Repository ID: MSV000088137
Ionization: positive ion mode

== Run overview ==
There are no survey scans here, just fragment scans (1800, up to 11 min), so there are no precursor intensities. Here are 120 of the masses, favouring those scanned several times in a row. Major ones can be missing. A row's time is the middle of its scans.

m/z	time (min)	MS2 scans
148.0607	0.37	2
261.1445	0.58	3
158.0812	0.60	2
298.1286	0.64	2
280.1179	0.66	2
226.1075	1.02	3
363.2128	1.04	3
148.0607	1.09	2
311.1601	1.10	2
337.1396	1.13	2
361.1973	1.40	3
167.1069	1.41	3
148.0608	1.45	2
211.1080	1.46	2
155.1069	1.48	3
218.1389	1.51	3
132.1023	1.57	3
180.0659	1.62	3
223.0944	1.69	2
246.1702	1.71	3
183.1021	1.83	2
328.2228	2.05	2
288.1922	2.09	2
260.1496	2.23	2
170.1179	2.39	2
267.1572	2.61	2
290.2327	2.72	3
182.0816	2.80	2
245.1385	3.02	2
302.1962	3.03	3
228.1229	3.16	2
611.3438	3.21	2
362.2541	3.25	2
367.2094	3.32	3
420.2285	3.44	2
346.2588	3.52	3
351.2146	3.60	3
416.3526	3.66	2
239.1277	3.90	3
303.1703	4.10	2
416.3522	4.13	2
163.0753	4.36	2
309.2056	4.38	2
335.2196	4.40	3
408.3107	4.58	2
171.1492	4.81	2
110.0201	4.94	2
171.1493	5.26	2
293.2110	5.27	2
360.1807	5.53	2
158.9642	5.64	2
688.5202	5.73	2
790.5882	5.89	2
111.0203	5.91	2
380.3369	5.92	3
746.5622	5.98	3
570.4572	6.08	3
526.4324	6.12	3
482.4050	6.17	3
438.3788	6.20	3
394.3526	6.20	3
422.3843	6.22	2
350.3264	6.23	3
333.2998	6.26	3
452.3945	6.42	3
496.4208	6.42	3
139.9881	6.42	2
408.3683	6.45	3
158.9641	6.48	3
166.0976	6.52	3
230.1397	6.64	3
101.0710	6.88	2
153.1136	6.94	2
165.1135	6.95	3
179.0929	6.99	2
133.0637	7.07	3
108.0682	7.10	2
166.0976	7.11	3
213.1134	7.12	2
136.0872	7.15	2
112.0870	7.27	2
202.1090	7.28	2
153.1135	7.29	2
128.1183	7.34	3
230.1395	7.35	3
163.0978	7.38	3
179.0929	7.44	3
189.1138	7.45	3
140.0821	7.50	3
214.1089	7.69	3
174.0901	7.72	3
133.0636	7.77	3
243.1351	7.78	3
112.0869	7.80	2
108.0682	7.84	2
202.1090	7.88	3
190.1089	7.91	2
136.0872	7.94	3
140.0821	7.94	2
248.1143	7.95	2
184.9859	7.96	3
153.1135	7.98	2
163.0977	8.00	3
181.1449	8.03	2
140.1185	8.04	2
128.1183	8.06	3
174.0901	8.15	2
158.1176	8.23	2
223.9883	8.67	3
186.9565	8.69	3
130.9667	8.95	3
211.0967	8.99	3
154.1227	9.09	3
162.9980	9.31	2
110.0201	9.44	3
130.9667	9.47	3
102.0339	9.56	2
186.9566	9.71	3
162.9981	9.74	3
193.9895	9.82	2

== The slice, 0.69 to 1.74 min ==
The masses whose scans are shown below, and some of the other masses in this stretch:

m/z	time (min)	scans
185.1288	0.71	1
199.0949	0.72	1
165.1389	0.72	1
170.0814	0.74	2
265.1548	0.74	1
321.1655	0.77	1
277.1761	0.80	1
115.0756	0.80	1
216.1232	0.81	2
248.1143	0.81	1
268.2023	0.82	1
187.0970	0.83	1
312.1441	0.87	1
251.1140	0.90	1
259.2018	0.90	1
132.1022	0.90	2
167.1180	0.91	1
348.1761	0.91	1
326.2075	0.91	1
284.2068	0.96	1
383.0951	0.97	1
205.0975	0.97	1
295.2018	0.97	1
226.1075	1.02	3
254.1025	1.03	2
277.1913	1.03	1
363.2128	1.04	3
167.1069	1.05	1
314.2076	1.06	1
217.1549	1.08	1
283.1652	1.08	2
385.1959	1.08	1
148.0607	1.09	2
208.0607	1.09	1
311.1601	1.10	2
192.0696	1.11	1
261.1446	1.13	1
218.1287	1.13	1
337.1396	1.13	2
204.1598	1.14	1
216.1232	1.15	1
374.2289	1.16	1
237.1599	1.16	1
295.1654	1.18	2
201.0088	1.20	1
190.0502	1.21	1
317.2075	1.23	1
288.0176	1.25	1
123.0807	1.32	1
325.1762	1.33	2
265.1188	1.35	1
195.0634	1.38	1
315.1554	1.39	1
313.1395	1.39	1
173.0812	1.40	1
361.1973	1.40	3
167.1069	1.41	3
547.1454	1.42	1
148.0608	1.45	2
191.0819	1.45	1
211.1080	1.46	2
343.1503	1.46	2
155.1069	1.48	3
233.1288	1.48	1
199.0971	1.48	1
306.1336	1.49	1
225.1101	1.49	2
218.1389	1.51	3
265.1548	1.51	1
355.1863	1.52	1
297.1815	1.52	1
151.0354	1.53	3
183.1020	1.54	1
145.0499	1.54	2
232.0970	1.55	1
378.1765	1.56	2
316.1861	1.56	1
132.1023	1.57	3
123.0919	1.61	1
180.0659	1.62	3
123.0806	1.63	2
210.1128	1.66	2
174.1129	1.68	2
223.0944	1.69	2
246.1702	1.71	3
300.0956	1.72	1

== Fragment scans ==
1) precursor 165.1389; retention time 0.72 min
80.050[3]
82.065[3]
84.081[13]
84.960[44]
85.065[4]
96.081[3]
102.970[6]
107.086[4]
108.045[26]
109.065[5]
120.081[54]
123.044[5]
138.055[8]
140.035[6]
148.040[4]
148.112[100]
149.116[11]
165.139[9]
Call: The ion is C10H17N2+.
Ranked candidates for C10H16N2 [M+H]+: 0.14 2-(1-methylpyrrol-2-yl)piperidine, Cn1cccc1C1CCCCN1; 0.86 something else
Assigned peaks: m/z 84.081 C5H10N+ loss of C5H7N; m/z 107.086 C8H11+ loss of C2H6N2; m/z 120.081 C8H10N+ loss of C2H7N; m/z 148.112 C10H14N+ loss of NH3; m/z 165.139 C10H17N2+ (precursor)

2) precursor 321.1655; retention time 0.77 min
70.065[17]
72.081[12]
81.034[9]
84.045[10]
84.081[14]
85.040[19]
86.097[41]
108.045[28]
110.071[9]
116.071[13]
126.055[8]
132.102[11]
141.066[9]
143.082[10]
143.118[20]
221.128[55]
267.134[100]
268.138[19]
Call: Ion C13H25N2O7+, likely [M+H]+ of C13H24N2O7; structure open.
Assigned peaks: m/z 70.065 C4H8N+; m/z 72.081 C4H10N+; m/z 81.034 C5H5O+; m/z 84.045 C4H6NO+; m/z 84.081 C5H10N+; m/z 85.040 C3H5N2O+; m/z 86.097 C5H12N+; m/z 108.045 C6H6NO+; m/z 116.071 C5H10NO2+; m/z 126.055 C6H8NO2+; m/z 132.102 C6H14NO2+; m/z 141.066 C6H9N2O2+; m/z 143.082 C6H11N2O2+; m/z 143.118 C7H15N2O+; m/z 221.128 C12H17N2O2+; m/z 267.134 C13H19N2O4+ loss of 3 H2O

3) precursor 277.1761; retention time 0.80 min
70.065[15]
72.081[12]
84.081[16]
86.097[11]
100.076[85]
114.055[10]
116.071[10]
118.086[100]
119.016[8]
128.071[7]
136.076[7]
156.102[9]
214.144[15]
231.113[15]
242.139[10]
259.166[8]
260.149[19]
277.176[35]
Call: Ion C12H25N2O5+, likely [M+H]+ of C12H24N2O5; structure open. Class: Carboxylic acids and derivatives.
Assigned peaks: m/z 70.065 C4H8N+; m/z 72.081 C4H10N+; m/z 84.081 C5H10N+; m/z 86.097 C5H12N+; m/z 100.076 C5H10NO+; m/z 114.055 C5H8NO2+; m/z 116.071 C5H10NO2+; m/z 118.086 C5H12NO2+; m/z 128.071 C6H10NO2+; m/z 136.076 C8H10NO+; m/z 156.102 C8H14NO2+; m/z 214.144 C11H20NO3+ loss of CH5NO2; m/z 242.139 C12H20NO4+ loss of H2O + NH3; m/z 259.166 C12H23N2O4+ loss of H2O; m/z 260.149 C12H22NO5+ loss of NH3; m/z 277.176 C12H25N2O5+ (precursor)

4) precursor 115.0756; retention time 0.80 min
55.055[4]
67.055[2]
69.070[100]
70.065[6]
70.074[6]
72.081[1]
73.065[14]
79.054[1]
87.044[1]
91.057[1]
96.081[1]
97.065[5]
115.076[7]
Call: Ion C6H11O2+, likely [M+H]+ of C6H10O2; structure open. Class: Lactones.
Ranked candidates for C6H10O2 [M+H]+: 0.31 Caprolactone, O=C1CCCCCO1; 0.05 5-Hexanolide, CC1CCCC(=O)O1; 0.04 Gamma-Caprolactone, CCC1CCC(=O)O1; 0.60 something else
Assigned peaks: m/z 69.070 C5H9+ loss of CH2O2; m/z 73.065 C4H9O+ loss of C2H2O; m/z 97.065 C6H9O+ loss of H2O; m/z 115.076 C6H11O2+ (precursor)

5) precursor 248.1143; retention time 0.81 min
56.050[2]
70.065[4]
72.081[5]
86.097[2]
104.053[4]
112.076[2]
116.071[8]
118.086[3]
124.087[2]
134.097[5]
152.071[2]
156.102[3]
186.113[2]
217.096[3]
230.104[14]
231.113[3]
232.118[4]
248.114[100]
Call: Tentative composition C11H14N5O2+.
Assigned peaks: m/z 56.050 C3H6N+; m/z 70.065 C4H8N+; m/z 72.081 C4H10N+; m/z 112.076 C6H10NO+; m/z 116.071 C5H10NO2+; m/z 124.087 C6H10N3+; m/z 134.097 C9H12N+; m/z 152.071 C8H10NO2+ loss of C3H4N4; m/z 217.096 C10H11N5O+•; m/z 230.104 C11H12N5O+ loss of H2O; m/z 248.114 C11H14N5O2+ (precursor)

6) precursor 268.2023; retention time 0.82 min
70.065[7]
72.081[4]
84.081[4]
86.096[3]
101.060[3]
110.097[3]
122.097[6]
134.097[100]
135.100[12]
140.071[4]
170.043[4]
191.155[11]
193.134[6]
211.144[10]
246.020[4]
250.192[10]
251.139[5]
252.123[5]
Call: Tentative composition C14H26N3O2+.
Assigned peaks: m/z 70.065 C4H8N+; m/z 72.081 C4H10N+; m/z 122.097 C8H12N+; m/z 134.097 C9H12N+; m/z 140.071 C7H10NO2+; m/z 191.155 C12H19N2+ loss of C2H7NO2; m/z 193.134 C11H17N2O+ loss of C3H9NO; m/z 211.144 C11H19N2O2+ loss of C3H7N; m/z 250.192 C14H24N3O+ loss of H2O

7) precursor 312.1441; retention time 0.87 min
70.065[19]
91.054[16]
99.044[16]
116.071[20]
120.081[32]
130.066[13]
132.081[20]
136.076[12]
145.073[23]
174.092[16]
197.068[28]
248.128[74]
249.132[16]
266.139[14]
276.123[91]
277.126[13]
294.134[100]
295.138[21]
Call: Ion C15H22NO6+, likely [M+H]+ of C15H21NO6; structure open.
Ranked candidates for C15H21NO6 [M+H]+: 0.13 CC1OC(O)(CNC(Cc2ccccc2)C(=O)O)C(O)C1O (in silico); 0.87 something else
Assigned peaks: m/z 70.065 C4H8N+; m/z 91.054 C7H7+; m/z 99.044 C5H7O2+; m/z 116.071 C5H10NO2+; m/z 120.081 C8H10N+; m/z 130.066 C9H8N+; m/z 132.081 C9H10N+; m/z 136.076 C8H10NO+; m/z 174.092 C11H12NO+; m/z 197.068 C9H11NO4+•; m/z 248.128 C14H18NO3+ loss of CH2O2 + H2O; m/z 266.139 C14H20NO4+ loss of CH2O2; m/z 276.123 C15H18NO4+ loss of 2 H2O; m/z 294.134 C15H20NO5+ loss of H2O

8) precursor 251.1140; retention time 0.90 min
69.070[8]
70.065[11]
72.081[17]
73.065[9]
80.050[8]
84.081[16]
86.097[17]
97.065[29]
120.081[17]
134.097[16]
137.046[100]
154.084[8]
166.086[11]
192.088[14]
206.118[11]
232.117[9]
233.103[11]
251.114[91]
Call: Tentative composition C11H15N4O3+.
Ranked candidates for C11H14N4O3 [M+H]+: 0.20 Aristeromycin M, CC1CC(n2cnc3c(=O)[nH]cnc32)C(O)C1O; 0.80 something else
Assigned peaks: m/z 69.070 C5H9+; m/z 70.065 C4H8N+; m/z 72.081 C4H10N+; m/z 73.065 C4H9O+; m/z 80.050 C5H6N+; m/z 84.081 C5H10N+; m/z 86.097 C5H12N+; m/z 97.065 C6H9O+; m/z 120.081 C8H10N+; m/z 134.097 C9H12N+; m/z 137.046 C5H5N4O+; m/z 166.086 C9H12NO2+ loss of C2H3N3O; m/z 233.103 C11H13N4O2+ loss of H2O; m/z 251.114 C11H15N4O3+ (precursor)

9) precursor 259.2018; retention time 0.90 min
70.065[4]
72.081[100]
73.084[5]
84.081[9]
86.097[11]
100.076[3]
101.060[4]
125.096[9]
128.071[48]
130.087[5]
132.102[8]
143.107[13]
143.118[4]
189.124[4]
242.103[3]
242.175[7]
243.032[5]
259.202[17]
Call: Ion C13H27N2O3+, likely [M+H]+ of C13H26N2O3; structure open.
Ranked candidates for C13H26N2O3 [M+H]+: 0.15 NCCCCNC(=O)CCCCCCCC(=O)O (in silico); 0.85 something else
Assigned peaks: m/z 70.065 C4H8N+; m/z 72.081 C4H10N+; m/z 84.081 C5H10N+; m/z 86.097 C5H12N+; m/z 101.060 C5H9O2+; m/z 125.096 C8H13O+; m/z 128.071 C6H10NO2+; m/z 130.087 C6H12NO2+; m/z 132.102 C6H14NO2+; m/z 143.107 C8H15O2+; m/z 143.118 C7H15N2O+; m/z 242.175 C13H24NO3+ loss of NH3; m/z 259.202 C13H27N2O3+ (precursor)

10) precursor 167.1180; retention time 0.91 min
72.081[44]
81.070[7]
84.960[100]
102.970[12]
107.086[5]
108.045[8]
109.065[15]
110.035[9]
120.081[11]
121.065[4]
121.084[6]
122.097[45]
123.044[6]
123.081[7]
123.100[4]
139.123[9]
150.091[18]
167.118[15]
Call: Tentative composition C9H15N2O+.
Ranked candidates for C9H14N2O [M+H]+: 0.15 NCCCCn1cccc1C=O (in silico); 0.85 something else
Assigned peaks: m/z 72.081 C4H10N+ loss of C5H5NO; m/z 81.070 C6H9+ loss of C3H6N2O; m/z 107.086 C8H11+ loss of CH4N2O; m/z 108.045 C6H6NO+ loss of C3H9N; m/z 109.065 C7H9O+ loss of C2H6N2; m/z 120.081 C8H10N+ loss of CH5NO; m/z 121.065 C8H9O+ loss of CH6N2; m/z 122.097 C8H12N+ loss of CH3NO; m/z 123.081 C8H11O+ loss of CH4N2; m/z 139.123 C8H15N2+ loss of CO; m/z 150.091 C9H12NO+ loss of NH3; m/z 167.118 C9H15N2O+ (precursor)

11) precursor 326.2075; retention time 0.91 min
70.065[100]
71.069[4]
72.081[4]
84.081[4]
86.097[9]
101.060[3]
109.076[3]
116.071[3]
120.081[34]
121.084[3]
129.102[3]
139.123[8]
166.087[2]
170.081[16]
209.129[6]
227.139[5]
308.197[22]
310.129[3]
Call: Ion C16H28N3O4+, likely [M+H]+ of C16H27N3O4; structure open.
Ranked candidates for C16H27N3O4 [M+H]+: 0.18 Ile-Pro-Pro, CCC(C)C(N)C(=O)N1CCCC1C(=O)N1CCCC1C(=O)O; 0.11 Leu-Pro-Pro, CC(C)CC(N)C(=O)N1CCCC1C(=O)N1CCCC1C(=O)O; 0.03 Pro-Ile-Pro, CCC(C)C(NC(=O)C1CCCN1)C(=O)N1CCCC1C(=O)O; 0.68 something else
Assigned peaks: m/z 70.065 C4H8N+; m/z 72.081 C4H10N+; m/z 86.097 C5H12N+; m/z 120.081 C8H10N+; m/z 139.123 C8H15N2+; m/z 170.081 C8H12NO3+; m/z 209.129 C11H17N2O2+; m/z 227.139 C11H19N2O3+ loss of C5H9NO; m/z 308.197 C16H26N3O3+ loss of H2O

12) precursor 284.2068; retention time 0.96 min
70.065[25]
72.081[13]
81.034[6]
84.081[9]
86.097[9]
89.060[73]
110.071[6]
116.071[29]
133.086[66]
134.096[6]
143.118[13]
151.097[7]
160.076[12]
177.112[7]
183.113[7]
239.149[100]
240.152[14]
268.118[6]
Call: The ion is C12H30NO6+. Class: Organooxygen compounds.
Assigned peaks: m/z 81.034 C5H5O+; m/z 89.060 C4H9O2+; m/z 133.086 C6H13O3+; m/z 151.097 C6H15O4+; m/z 239.149 C10H23O6+ loss of C2H7N

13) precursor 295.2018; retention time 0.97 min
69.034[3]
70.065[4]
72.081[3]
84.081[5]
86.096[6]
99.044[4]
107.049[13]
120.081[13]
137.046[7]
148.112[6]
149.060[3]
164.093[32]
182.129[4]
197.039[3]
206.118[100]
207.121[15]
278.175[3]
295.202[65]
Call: Fragments with one fitting formula: 148.112 C10H14N+, 120.081 C8H10N+, 107.049 C7H7O+, 86.096 C5H12N+, 84.081 C5H10N+.

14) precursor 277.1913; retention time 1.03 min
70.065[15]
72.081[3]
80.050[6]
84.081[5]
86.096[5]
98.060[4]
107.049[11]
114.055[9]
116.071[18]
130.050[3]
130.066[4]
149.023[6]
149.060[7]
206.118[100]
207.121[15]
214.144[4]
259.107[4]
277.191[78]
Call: Tentative composition C16H25N2O2+.
Assigned peaks: m/z 70.065 C4H8N+; m/z 80.050 C5H6N+; m/z 84.081 C5H10N+; m/z 86.096 C5H12N+; m/z 107.049 C7H7O+; m/z 114.055 C5H8NO2+; m/z 116.071 C5H10NO2+; m/z 130.066 C9H8N+; m/z 149.060 C9H9O2+; m/z 206.118 C12H16NO2+ loss of C4H9N; m/z 277.191 C16H25N2O2+ (precursor)

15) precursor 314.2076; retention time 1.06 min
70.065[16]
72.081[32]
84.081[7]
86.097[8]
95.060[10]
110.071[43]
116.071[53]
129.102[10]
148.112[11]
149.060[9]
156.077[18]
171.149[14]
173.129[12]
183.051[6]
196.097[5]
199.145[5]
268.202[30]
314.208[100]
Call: Ion C15H28N3O4+, likely [M+H]+ of C15H27N3O4; structure open.
Ranked candidates for C15H27N3O4 [M+H]+: 0.16 Val-Val-Pro, CC(C)C(N)C(=O)NC(C(=O)N1CCCC1C(=O)O)C(C)C; 0.84 something else
Assigned peaks: m/z 70.065 C4H8N+; m/z 72.081 C4H10N+; m/z 84.081 C5H10N+; m/z 86.097 C5H12N+; m/z 95.060 C5H7N2+; m/z 110.071 C5H8N3+; m/z 116.071 C5H10NO2+; m/z 129.102 C6H13N2O+; m/z 148.112 C10H14N+; m/z 149.060 C9H9O2+; m/z 156.077 C6H10N3O2+; m/z 171.149 C9H19N2O+; m/z 173.129 C8H17N2O2+; m/z 196.097 C10H14NO3+; m/z 199.145 C10H19N2O2+; m/z 268.202 C14H26N3O2+ loss of CH2O2; m/z 314.208 C15H28N3O4+ (precursor)

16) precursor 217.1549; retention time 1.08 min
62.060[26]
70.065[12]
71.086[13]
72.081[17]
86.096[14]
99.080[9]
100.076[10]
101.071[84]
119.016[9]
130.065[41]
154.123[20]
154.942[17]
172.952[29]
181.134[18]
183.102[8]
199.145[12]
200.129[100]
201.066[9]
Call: The ion is C10H21N2O3+.
Assigned peaks: m/z 62.060 C2H8NO+; m/z 70.065 C4H8N+; m/z 71.086 C5H11+; m/z 72.081 C4H10N+; m/z 86.096 C5H12N+; m/z 99.080 C6H11O+; m/z 100.076 C5H10NO+; m/z 101.071 C4H9N2O+; m/z 154.123 C9H16NO+ loss of CH5NO2; m/z 181.134 C10H17N2O+ loss of 2 H2O; m/z 199.145 C10H19N2O2+ loss of H2O; m/z 200.129 C10H18NO3+ loss of NH3

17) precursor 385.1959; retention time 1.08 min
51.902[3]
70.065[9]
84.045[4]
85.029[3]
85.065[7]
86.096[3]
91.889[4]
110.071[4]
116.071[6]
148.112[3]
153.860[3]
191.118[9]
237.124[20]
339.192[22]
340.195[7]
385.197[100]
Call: Tentative composition C18H29N2O7+. A better scan would help confirm this.
Assigned peaks: m/z 70.065 C4H8N+; m/z 84.045 C4H6NO+; m/z 85.029 C4H5O2+; m/z 85.065 C5H9O+; m/z 86.096 C5H12N+; m/z 116.071 C5H10NO2+; m/z 148.112 C10H14N+; m/z 191.118 C11H15N2O+; m/z 237.124 C12H17N2O3+; m/z 339.192 C17H27N2O5+ loss of CH2O2; m/z 385.197 C18H29N2O7+ (precursor)

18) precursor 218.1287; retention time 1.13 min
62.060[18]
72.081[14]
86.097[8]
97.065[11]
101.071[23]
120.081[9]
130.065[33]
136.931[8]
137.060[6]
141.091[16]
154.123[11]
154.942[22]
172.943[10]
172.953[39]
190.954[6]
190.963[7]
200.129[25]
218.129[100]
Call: Fragments with one fitting formula: 154.123 C9H16NO+, 141.091 C8H13O2+, 130.065 C9H8N+, 120.081 C8H10N+, 97.065 C6H9O+, 86.097 C5H12N+, 72.081 C4H10N+, 62.060 C2H8NO+. Often a marker: 130.065 (indole methylene), 120.081 (phenylalanine immonium), 86.097 (leucine or isoleucine immonium); isomers are possible.

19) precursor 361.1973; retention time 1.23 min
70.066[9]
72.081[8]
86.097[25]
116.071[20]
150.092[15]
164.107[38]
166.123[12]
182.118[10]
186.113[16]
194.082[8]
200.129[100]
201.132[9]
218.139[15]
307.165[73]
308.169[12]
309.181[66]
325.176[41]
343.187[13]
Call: Ion C16H29N2O7+, likely [M+H]+ of C16H28N2O7; structure open.
Assigned peaks: m/z 70.066 C4H8N+; m/z 72.081 C4H10N+; m/z 86.097 C5H12N+; m/z 116.071 C5H10NO2+; m/z 150.092 C9H12NO+; m/z 164.107 C10H14NO+; m/z 166.123 C10H16NO+; m/z 182.118 C10H16NO2+; m/z 186.113 C9H16NO3+; m/z 194.082 C10H12NO3+; m/z 200.129 C10H18NO3+; m/z 218.139 C10H20NO4+; m/z 307.165 C16H23N2O4+ loss of 3 H2O; m/z 325.176 C16H25N2O5+ loss of 2 H2O; m/z 343.187 C16H27N2O6+ loss of H2O

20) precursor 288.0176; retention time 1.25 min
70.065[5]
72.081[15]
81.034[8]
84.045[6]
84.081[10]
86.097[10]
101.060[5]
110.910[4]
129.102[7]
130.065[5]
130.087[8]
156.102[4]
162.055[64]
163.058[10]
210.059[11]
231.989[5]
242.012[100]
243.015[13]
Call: Ion C10H10NO7S+, likely [M+H]+ of C10H9NO7S; structure open.
Ranked candidates for C10H9NO7S [M+H]+: 0.14 O=C(O)CC1C(=O)Nc2ccc(OS(=O)(=O)O)cc21 (in silico); 0.86 something else
Assigned peaks: m/z 81.034 C5H5O+; m/z 84.045 C4H6NO+; m/z 130.065 C9H8N+; m/z 162.055 C9H8NO2+; m/z 242.012 C9H8NO5S+ loss of CH2O2

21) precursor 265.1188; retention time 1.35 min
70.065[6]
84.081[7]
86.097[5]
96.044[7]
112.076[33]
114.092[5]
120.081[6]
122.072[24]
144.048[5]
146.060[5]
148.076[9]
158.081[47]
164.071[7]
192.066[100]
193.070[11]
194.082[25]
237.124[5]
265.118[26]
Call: The ion is C13H17N2O4+.
Assigned peaks: m/z 70.065 C4H8N+; m/z 84.081 C5H10N+; m/z 86.097 C5H12N+; m/z 96.044 C5H6NO+; m/z 112.076 C6H10NO+; m/z 114.092 C6H12NO+; m/z 120.081 C8H10N+; m/z 146.060 C9H8NO+; m/z 148.076 C9H10NO+; m/z 158.081 C7H12NO3+; m/z 164.071 C9H10NO2+; m/z 192.066 C10H10NO3+ loss of C3H7NO; m/z 194.082 C10H12NO3+ loss of C3H5NO; m/z 237.124 C12H17N2O3+ loss of CO; m/z 265.118 C13H17N2O4+ (precursor)

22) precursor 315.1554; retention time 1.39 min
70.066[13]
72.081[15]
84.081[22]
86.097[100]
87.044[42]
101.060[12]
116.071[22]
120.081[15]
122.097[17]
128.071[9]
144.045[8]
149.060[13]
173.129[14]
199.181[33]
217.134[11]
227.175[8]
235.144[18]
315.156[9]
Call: Tentative composition C14H23N2O6+.
Assigned peaks: m/z 70.066 C4H8N+; m/z 72.081 C4H10N+; m/z 84.081 C5H10N+; m/z 86.097 C5H12N+; m/z 87.044 C4H7O2+; m/z 101.060 C5H9O2+; m/z 116.071 C5H10NO2+; m/z 120.081 C8H10N+; m/z 122.097 C8H12N+; m/z 128.071 C6H10NO2+; m/z 144.045 C9H6NO+; m/z 149.060 C9H9O2+; m/z 173.129 C8H17N2O2+; m/z 199.181 C11H23N2O+; m/z 217.134 C13H17N2O+; m/z 227.175 C12H23N2O2+ loss of C2O4; m/z 235.144 C13H19N2O2+ loss of CH4O4; m/z 315.156 C14H23N2O6+ (precursor)

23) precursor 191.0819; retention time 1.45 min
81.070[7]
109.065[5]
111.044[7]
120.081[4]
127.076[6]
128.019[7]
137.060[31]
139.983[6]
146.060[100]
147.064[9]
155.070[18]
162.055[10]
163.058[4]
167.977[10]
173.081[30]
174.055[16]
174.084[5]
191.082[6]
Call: Ion C10H11N2O2+, likely [M+H]+ of C10H10N2O2; structure open.
Assigned peaks: m/z 81.070 C6H9+; m/z 109.065 C7H9O+ loss of C3H2N2O; m/z 111.044 C6H7O2+ loss of C4H4N2; m/z 137.060 C8H9O2+ loss of C2H2N2; m/z 146.060 C9H8NO+ loss of CH3NO; m/z 162.055 C9H8NO2+ loss of CH3N; m/z 174.055 C10H8NO2+ loss of NH3; m/z 191.082 C10H11N2O2+ (precursor)

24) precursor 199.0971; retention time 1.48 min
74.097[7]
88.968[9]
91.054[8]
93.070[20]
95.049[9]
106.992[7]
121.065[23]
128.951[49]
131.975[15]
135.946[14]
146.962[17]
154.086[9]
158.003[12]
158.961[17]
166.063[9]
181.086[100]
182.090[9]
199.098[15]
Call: Ion C10H15O4+, likely [M+H]+ of C10H14O4; structure open.
Assigned peaks: m/z 91.054 C7H7+; m/z 93.070 C7H9+; m/z 95.049 C6H7O+; m/z 121.065 C8H9O+ loss of C2H6O3; m/z 181.086 C10H13O3+ loss of H2O; m/z 199.098 C10H15O4+ (precursor)

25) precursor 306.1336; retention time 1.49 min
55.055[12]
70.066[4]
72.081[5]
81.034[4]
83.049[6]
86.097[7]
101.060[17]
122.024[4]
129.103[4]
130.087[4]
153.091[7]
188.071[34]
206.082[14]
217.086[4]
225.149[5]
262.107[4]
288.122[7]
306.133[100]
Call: Tentative composition C16H20NO5+.
Assigned peaks: m/z 55.055 C4H7+; m/z 70.066 C4H8N+; m/z 72.081 C4H10N+; m/z 81.034 C5H5O+; m/z 83.049 C5H7O+; m/z 86.097 C5H12N+; m/z 101.060 C5H9O2+; m/z 122.024 C6H4NO2+; m/z 130.087 C6H12NO2+; m/z 153.091 C9H13O2+; m/z 188.071 C11H10NO2+; m/z 206.082 C11H12NO3+; m/z 217.086 C13H13O3+ loss of C3H7NO2; m/z 262.107 C14H16NO4+ loss of C2H4O; m/z 288.122 C16H18NO4+ loss of H2O; m/z 306.133 C16H20NO5+ (precursor)

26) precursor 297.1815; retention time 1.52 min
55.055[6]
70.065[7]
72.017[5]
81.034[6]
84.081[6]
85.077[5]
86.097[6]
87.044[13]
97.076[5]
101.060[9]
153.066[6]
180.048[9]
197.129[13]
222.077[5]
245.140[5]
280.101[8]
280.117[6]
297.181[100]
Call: Tentative composition C15H25N2O4+. A better scan would help confirm this.
Assigned peaks: m/z 55.055 C4H7+; m/z 70.065 C4H8N+; m/z 81.034 C5H5O+; m/z 84.081 C5H10N+; m/z 85.077 C4H9N2+; m/z 86.097 C5H12N+; m/z 87.044 C4H7O2+; m/z 97.076 C5H9N2+; m/z 101.060 C5H9O2+; m/z 153.066 C7H9N2O2+; m/z 197.129 C10H17N2O2+; m/z 297.181 C15H25N2O4+ (precursor)

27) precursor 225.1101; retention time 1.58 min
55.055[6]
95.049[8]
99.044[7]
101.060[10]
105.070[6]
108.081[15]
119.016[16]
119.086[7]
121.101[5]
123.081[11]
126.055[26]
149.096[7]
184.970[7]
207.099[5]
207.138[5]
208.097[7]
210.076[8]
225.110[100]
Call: Neutral losses: H2O to 207.099. Fragments with one fitting formula: 108.081 C7H10N+, 101.060 C5H9O2+, 99.044 C5H7O2+, 55.055 C4H7+.

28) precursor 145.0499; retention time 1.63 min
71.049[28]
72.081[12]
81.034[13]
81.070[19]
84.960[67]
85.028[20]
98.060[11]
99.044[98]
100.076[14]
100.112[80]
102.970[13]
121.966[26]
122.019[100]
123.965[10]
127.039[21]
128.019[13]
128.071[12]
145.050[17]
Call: The ion is C6H9O4+. Some main peaks are unassigned, so the spectrum may be mixed.

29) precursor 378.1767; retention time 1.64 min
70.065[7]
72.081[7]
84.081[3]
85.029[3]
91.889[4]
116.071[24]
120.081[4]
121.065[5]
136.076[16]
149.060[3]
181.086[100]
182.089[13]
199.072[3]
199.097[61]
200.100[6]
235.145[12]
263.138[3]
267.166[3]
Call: The ion is C16H28NO9+.
Assigned peaks: m/z 121.065 C8H9O+; m/z 181.086 C10H13O3+; m/z 199.097 C10H15O4+

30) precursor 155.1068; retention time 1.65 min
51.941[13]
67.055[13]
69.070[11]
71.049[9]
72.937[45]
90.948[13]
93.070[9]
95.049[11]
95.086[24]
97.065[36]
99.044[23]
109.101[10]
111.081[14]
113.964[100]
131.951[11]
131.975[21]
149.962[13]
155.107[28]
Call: The ion is C9H15O2+. Possibly formed in the source.

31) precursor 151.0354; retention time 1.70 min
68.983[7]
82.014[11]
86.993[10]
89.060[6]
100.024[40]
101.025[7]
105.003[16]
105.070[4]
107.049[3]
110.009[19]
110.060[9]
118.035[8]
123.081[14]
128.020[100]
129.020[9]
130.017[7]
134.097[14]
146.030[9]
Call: Probably not a sample metabolite as such: magnesium adduct ion, MgC5H7N2O2+.

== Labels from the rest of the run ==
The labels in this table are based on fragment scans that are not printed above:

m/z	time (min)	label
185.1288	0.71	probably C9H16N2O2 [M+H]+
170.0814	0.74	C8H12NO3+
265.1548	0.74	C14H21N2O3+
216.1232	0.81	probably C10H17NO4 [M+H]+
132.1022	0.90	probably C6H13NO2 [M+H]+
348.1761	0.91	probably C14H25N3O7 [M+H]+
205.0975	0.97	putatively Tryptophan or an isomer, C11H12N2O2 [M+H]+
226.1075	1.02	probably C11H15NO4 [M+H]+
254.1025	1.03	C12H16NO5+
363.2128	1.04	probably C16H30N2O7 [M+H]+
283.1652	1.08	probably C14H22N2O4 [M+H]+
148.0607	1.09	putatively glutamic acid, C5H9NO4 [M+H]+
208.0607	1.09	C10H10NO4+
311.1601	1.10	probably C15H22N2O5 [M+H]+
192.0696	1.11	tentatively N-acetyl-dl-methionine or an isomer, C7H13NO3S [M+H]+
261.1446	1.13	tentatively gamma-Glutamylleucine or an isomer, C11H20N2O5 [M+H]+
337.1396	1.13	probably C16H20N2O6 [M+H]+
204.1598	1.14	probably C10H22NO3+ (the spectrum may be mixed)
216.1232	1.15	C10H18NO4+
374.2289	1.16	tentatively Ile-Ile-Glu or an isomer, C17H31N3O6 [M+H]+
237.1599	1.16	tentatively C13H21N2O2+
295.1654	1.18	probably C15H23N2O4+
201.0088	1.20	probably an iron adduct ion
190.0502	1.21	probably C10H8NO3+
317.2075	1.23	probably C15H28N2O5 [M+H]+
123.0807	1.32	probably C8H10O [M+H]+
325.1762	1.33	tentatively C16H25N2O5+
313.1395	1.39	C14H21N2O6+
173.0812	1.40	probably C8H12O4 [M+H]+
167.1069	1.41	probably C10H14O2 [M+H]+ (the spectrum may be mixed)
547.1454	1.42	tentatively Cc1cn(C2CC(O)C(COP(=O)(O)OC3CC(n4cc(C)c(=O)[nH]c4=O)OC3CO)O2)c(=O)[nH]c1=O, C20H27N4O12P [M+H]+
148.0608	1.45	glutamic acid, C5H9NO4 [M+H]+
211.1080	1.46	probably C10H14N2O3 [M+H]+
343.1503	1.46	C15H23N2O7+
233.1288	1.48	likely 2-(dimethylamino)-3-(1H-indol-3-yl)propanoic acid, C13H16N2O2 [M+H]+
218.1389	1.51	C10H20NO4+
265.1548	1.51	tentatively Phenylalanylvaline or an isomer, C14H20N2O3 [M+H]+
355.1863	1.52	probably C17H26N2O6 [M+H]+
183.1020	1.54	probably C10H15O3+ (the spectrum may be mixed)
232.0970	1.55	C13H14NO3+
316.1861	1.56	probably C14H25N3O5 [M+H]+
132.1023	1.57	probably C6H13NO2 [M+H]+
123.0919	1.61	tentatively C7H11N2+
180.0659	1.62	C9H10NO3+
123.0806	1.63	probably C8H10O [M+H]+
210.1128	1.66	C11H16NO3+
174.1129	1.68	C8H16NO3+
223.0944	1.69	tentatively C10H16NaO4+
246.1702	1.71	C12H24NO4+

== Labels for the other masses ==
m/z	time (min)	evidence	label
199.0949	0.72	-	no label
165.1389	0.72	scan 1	C10H17N2+
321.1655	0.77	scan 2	probably C13H24N2O7 [M+H]+
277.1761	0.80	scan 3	probably C12H24N2O5 [M+H]+
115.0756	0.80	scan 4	probably C6H10O2 [M+H]+
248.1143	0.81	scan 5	tentatively C11H14N5O2+
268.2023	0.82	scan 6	tentatively C14H26N3O2+
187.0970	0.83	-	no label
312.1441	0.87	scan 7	probably C15H21NO6 [M+H]+
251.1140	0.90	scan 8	tentatively C11H15N4O3+
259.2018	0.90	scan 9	probably C13H26N2O3 [M+H]+
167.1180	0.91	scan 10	tentatively C9H15N2O+
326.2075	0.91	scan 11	probably C16H27N3O4 [M+H]+
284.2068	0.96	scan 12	C12H30NO6+
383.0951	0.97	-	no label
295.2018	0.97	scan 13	no label
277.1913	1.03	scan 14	tentatively C16H25N2O2+
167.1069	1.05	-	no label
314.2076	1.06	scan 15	probably C15H27N3O4 [M+H]+
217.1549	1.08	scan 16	C10H21N2O3+
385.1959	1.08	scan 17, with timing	tentatively C18H29N2O7+, though it may just be [M+Na]+ of the molecule that gives 363.2128 (C16H30N2O7)
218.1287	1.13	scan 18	no label
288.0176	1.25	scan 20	probably C10H9NO7S [M+H]+
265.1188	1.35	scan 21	C13H17N2O4+
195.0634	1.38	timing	probably [M+Na]+ of the molecule that gives 173.0812 (C8H12O4)
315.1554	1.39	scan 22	tentatively C14H23N2O6+
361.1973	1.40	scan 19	probably C16H28N2O7 [M+H]+
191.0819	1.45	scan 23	probably C10H10N2O2 [M+H]+
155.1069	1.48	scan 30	probably C9H15O2+
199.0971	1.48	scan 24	probably C10H14O4 [M+H]+
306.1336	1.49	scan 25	tentatively C16H20NO5+
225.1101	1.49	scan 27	no label
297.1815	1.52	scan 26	tentatively C15H25N2O4+
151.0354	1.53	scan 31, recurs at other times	probably a magnesium adduct ion (perhaps background, or a peak's tail)
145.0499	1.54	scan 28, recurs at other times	probably C6H9O4+ (the spectrum may be mixed) (perhaps background, or a peak's tail)
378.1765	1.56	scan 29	C16H28NO9+
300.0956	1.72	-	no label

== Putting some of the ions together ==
- At 1.40 min, 2 masses probably come from one molecule, C8H12O4: 173.0812 [M+H]+ and 195.0634 [M+Na]+.